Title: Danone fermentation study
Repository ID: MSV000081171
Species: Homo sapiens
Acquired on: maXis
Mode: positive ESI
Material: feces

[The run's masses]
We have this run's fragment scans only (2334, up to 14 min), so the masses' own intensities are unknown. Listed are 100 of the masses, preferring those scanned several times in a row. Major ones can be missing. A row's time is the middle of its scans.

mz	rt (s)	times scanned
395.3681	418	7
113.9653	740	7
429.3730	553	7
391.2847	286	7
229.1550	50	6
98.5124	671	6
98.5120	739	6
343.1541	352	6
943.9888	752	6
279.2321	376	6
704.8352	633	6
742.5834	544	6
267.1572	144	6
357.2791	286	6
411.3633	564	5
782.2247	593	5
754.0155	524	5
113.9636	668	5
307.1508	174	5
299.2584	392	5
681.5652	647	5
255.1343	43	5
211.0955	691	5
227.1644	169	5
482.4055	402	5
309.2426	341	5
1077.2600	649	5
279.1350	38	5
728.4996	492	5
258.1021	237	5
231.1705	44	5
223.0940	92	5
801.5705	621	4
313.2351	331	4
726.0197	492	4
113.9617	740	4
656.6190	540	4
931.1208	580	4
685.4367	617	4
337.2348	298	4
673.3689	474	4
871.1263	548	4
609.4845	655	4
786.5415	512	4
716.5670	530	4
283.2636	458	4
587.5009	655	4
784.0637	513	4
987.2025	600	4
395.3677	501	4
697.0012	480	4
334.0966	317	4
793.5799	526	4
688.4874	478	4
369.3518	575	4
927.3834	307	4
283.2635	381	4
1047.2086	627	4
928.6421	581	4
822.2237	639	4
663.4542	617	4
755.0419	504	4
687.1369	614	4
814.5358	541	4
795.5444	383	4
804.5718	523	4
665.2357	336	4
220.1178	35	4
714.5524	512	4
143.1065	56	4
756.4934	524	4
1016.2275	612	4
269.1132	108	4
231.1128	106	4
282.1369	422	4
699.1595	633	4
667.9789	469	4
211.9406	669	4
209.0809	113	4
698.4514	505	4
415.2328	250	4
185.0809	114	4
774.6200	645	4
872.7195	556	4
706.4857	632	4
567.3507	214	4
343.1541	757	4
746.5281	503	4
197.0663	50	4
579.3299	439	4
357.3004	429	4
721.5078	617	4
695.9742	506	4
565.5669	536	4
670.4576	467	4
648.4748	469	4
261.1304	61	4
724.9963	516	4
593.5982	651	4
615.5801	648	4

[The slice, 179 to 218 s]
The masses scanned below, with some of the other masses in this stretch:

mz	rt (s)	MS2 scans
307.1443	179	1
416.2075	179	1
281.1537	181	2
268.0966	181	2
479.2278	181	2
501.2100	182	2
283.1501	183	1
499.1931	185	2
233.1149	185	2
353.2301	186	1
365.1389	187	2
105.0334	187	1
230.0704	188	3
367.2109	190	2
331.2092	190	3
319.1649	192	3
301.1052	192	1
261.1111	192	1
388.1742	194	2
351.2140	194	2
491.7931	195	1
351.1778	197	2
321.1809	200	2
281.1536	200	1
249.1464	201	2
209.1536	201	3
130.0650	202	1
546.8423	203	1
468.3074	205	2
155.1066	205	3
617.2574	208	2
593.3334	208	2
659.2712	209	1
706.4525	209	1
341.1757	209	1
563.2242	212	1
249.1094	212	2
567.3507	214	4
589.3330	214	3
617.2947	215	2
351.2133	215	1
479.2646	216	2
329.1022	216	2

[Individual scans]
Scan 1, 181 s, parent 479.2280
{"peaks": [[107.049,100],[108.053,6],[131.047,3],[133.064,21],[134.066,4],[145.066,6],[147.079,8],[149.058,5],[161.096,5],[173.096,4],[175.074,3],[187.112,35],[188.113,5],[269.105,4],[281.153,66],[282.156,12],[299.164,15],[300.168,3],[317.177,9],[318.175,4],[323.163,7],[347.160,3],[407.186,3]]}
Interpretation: Likely formula C25H34O9 ([M+H]+, ion C25H35O9+). A better scan would help confirm this.
Candidates for C25H34O9 [M+H]+, with the chance of each:
OCC1OC(OC(CCc2ccc(O)cc2)CC(O)CCc2ccc(O)cc2)C(O)C(O)C1O (0.31)
OCC1OC(OC(CCc2ccc(O)cc2)C(O)CCCc2ccc(O)cc2)C(O)C(O)C1O (0.05)
OCC1OC(OC(CCCCc2ccc(O)c(O)c2)CCc2ccc(O)cc2)C(O)C(O)C1O (0.04)
none of these (0.60)
Peaks:
107.049 C7H7O+
147.079 C10H11O+
161.096 C11H13O+
187.112 C13H15O+
281.153 C19H21O2+
299.164 C19H23O3+

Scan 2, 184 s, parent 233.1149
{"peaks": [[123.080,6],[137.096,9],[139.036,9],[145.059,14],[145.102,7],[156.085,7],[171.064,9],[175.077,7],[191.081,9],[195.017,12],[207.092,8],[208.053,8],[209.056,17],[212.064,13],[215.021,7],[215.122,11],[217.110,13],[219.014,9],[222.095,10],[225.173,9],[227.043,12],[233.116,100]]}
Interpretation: Ion formula probably C12H18NaO3+. A better scan would help confirm this.

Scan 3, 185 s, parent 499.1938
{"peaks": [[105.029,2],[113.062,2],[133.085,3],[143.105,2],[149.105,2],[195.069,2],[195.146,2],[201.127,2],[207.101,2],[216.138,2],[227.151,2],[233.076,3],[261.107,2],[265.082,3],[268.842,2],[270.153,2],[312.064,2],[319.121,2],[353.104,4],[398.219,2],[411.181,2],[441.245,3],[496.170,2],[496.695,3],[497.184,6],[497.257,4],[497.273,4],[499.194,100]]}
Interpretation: Ion formula probably C25H32NaO9+. Another ion of the same compound would help confirm this.

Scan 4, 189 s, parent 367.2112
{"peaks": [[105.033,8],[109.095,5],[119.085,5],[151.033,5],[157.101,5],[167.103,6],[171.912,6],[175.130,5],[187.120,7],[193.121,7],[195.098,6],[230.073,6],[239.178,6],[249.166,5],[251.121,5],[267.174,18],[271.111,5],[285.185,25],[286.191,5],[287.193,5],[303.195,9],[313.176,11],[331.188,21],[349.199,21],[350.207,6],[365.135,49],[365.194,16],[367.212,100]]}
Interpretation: Likely formula C20H30O6 ([M+H]+, ion C20H31O6+).

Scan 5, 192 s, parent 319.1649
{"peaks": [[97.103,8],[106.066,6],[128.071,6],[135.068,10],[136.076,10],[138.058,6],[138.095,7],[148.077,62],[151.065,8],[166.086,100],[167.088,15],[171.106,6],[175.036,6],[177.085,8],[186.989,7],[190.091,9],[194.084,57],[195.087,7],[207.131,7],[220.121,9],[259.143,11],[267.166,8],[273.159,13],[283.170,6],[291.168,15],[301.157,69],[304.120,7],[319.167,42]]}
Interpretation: Ion formula C17H23N2O4+; adduct and structure open. A better scan would help confirm this.

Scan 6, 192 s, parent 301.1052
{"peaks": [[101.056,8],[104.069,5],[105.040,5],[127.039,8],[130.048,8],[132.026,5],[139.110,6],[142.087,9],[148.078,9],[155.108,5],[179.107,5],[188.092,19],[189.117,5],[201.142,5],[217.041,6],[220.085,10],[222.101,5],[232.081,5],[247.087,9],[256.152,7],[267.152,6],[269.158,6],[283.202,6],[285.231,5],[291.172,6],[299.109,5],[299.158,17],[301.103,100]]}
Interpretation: Small ions: 142.087 C7H12NO2+, 127.039 C6H7O3+. No confident formula. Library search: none.

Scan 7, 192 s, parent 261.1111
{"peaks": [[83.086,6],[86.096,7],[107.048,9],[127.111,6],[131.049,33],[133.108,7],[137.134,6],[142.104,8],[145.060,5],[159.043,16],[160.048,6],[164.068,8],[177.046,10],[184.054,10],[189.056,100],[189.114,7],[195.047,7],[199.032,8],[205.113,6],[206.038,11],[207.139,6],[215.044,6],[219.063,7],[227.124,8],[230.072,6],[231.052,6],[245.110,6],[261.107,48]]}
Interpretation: Small ions: 86.096 C5H12N+, 83.086 C6H11+. No confident formula. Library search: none.

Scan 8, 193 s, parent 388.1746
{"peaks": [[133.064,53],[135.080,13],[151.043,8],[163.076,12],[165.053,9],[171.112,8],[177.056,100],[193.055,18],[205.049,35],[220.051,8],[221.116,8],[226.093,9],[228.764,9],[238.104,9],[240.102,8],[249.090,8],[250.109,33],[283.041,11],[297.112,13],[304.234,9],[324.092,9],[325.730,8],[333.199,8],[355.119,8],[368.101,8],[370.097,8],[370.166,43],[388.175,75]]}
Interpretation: Ion formula probably C21H26NO6+. A better scan would help confirm this.
Peaks:
133.064 C9H9O+
135.080 C9H11O+
163.076 C10H11O2+
177.056 C13H7N+•
205.049 C11H9O4+
221.116 C13H17O3+
240.102 C15H14NO2+
297.112 C18H17O4+ loss of C3H9NO2
370.166 C21H24NO5+ loss of H2O
388.175 C21H26NO6+ (precursor)

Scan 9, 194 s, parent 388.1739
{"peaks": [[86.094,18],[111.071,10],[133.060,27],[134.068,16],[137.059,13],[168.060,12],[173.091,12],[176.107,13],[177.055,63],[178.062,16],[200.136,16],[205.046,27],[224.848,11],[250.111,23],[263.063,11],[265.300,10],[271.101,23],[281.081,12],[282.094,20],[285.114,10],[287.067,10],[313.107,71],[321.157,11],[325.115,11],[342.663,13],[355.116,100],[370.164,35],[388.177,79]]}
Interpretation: Ion formula probably C21H26NO6+. A better scan would help confirm this.

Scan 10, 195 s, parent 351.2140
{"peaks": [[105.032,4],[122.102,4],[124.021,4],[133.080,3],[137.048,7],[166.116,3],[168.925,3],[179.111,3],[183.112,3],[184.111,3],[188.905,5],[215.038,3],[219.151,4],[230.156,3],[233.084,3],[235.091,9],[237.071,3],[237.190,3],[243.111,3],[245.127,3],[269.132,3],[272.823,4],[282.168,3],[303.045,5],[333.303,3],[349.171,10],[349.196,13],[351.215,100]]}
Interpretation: Ion formula probably C18H32NaO5+. The call may need more than this one scan.

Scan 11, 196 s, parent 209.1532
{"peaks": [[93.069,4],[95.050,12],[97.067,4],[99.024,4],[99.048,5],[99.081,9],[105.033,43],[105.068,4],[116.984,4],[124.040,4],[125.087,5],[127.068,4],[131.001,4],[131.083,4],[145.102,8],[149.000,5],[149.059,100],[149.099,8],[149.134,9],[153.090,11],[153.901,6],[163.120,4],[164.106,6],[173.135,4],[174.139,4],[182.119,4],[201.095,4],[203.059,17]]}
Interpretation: Ion formula C13H21O2+; adduct and structure open. A better scan would help confirm this. Much of the strong signal is not assigned to this ion.

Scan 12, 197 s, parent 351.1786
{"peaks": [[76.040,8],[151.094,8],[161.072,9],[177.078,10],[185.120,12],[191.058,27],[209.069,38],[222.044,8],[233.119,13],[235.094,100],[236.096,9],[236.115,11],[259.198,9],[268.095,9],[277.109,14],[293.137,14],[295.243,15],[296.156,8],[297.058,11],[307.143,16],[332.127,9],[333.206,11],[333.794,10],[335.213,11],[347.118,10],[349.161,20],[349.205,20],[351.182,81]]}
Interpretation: Ion formula probably C17H28NaO6+. A better scan would help confirm this.

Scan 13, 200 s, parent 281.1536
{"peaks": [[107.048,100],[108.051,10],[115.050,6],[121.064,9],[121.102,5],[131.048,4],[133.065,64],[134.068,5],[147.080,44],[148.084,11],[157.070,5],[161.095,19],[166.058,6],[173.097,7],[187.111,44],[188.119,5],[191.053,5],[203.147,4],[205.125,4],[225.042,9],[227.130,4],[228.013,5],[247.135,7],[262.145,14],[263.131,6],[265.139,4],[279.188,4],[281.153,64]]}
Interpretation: Ion formula C19H21O2+; adduct and structure open. A better scan would help confirm this.
Peaks:
107.048 C7H7O+
121.064 C8H9O+
131.048 C9H7O+
133.065 C9H9O+
147.080 C10H11O+
161.095 C11H13O+
187.111 C13H15O+ loss of C6H6O
281.153 C19H21O2+ (precursor)

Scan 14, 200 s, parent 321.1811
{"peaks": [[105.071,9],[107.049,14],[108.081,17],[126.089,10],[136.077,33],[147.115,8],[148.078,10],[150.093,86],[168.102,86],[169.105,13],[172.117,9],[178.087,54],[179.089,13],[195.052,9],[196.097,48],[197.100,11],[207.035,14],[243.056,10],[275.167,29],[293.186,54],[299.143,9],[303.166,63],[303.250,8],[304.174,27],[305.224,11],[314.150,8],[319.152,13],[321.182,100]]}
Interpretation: Likely formula C17H24N2O4 ([M+H]+, ion C17H25N2O4+).

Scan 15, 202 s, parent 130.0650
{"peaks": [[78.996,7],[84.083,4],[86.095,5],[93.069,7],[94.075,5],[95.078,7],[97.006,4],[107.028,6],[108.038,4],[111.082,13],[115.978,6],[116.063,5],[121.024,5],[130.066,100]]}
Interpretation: Ion formula probably C9H8N+. Possibly formed in the source.

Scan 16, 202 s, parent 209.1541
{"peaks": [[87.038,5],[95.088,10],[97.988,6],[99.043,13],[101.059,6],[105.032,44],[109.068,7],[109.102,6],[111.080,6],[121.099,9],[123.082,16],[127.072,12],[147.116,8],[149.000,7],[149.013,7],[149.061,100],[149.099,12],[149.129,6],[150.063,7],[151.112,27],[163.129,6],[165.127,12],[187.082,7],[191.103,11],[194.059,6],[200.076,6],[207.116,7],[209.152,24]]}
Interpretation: Ion formula C13H21O2+; adduct and structure open. A better scan would help confirm this. Much of the strong signal is not assigned to this ion.

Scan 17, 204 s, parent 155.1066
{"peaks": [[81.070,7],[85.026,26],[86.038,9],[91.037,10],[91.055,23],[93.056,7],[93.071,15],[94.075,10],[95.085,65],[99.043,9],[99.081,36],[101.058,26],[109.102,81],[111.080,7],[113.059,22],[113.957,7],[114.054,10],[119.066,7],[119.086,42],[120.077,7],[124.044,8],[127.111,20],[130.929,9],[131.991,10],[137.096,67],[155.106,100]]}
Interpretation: Likely formula C9H14O2 ([M+H]+, ion C9H15O2+). Class: Lactones. A better scan would help confirm this.
Candidates for C9H14O2 [M+H]+, with the chance of each:
5-pent-1-enyloxolan-2-one, CCCC=CC1CCC(=O)O1 (0.14)
5-(3-methylbut-1-enyl)oxolan-2-one, CC(C)C=CC1CCC(=O)O1 (0.03)
none of these (0.83)
Peaks:
81.070 C6H9+ loss of C3H6O2
95.085 C7H11+ loss of C2H4O2
99.043 C5H7O2+ loss of C4H8
99.081 C6H11O+ loss of C3H4O
109.102 C8H13+ loss of CH2O2
111.080 C7H11O+ loss of C2H4O
113.059 C6H9O2+ loss of C3H6
119.086 C9H11+ loss of 2 H2O
127.111 C8H15O+ loss of CO
137.096 C9H13O+ loss of H2O
155.106 C9H15O2+ (precursor)

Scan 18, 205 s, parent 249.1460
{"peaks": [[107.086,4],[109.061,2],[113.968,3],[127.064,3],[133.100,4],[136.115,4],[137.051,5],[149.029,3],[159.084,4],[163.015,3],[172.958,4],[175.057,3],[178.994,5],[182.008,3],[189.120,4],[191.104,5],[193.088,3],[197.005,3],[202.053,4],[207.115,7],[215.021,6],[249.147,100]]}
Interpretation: Ion formula probably C13H22NaO3+.

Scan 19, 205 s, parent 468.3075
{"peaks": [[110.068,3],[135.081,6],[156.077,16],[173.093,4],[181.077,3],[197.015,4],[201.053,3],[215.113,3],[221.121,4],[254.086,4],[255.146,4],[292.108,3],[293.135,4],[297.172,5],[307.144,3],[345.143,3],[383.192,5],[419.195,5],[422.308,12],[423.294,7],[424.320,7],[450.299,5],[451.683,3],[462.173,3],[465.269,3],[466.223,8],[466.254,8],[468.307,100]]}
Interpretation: Ion formula C24H42N3O6+; adduct and structure open. A better scan would help confirm this.

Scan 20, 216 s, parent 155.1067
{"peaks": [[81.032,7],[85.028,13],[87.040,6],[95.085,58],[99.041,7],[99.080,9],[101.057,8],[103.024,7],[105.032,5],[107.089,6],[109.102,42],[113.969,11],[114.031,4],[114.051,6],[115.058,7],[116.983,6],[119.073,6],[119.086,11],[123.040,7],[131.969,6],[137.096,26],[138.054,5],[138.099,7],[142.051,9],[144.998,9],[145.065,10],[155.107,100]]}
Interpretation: Ion formula C9H15O2+; adduct and structure open.
Candidates for C9H14O2 [M+H]+, with the chance of each:
Octahydrocoumarin, trans-(-)-, O=C1CCC2CCCCC2O1 (0.11)
Boschnialactone, CC1CCC2CC(=O)OCC12 (0.04)
5-cyclopentyloxolan-2-one, O=C1CCC(C2CCCC2)O1 (0.04)
none of these (0.81)
Peaks:
85.028 C4H5O2+ loss of C5H10
95.085 C7H11+ loss of C2H4O2
99.080 C6H11O+ loss of C3H4O
109.102 C8H13+ loss of CH2O2
119.086 C9H11+ loss of 2 H2O
137.096 C9H13O+ loss of H2O
155.107 C9H15O2+ (precursor)

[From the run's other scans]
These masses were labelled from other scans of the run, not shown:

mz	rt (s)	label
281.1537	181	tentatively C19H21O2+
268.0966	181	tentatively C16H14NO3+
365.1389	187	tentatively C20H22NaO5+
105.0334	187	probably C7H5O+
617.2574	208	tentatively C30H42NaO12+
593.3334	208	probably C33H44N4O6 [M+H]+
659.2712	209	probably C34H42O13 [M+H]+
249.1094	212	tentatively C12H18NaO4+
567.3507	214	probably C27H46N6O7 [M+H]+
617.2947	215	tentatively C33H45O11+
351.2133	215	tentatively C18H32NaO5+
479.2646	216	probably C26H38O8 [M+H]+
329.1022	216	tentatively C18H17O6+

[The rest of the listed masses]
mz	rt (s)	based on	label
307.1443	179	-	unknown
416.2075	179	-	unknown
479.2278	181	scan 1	probably C25H34O9 [M+H]+
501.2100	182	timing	probably [M+Na]+ of the molecule that gives 479.2278 (C25H34O9)
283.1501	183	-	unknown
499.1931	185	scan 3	tentatively C25H32NaO9+
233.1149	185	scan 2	tentatively C12H18NaO3+
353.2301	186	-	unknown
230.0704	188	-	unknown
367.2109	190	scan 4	probably C20H30O6 [M+H]+
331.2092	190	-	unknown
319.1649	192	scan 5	probably C17H23N2O4+
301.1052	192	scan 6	unknown
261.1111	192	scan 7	unknown
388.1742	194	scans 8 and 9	tentatively C21H26NO6+
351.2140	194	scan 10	tentatively C18H32NaO5+
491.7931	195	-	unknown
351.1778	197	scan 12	tentatively C17H28NaO6+
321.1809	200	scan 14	probably C17H24N2O4 [M+H]+
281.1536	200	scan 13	probably C19H21O2+
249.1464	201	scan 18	tentatively C13H22NaO3+
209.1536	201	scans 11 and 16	probably C13H21O2+ (the spectrum may be mixed)
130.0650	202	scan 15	tentatively C9H8N+
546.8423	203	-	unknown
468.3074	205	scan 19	probably C24H42N3O6+
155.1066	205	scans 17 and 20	probably C9H14O2 [M+H]+
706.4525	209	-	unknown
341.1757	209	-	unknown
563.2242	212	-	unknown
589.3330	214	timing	probably [M+Na]+ of the molecule that gives 567.3507 (C27H46N6O7)

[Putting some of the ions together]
- At 181 s, 2 masses probably come from one molecule, C25H34O9: 479.2278 [M+H]+ and 501.2100 [M+Na]+.
- At 214 s, 2 masses probably come from one molecule, C27H46N6O7: 567.3507 [M+H]+ and 589.3330 [M+Na]+.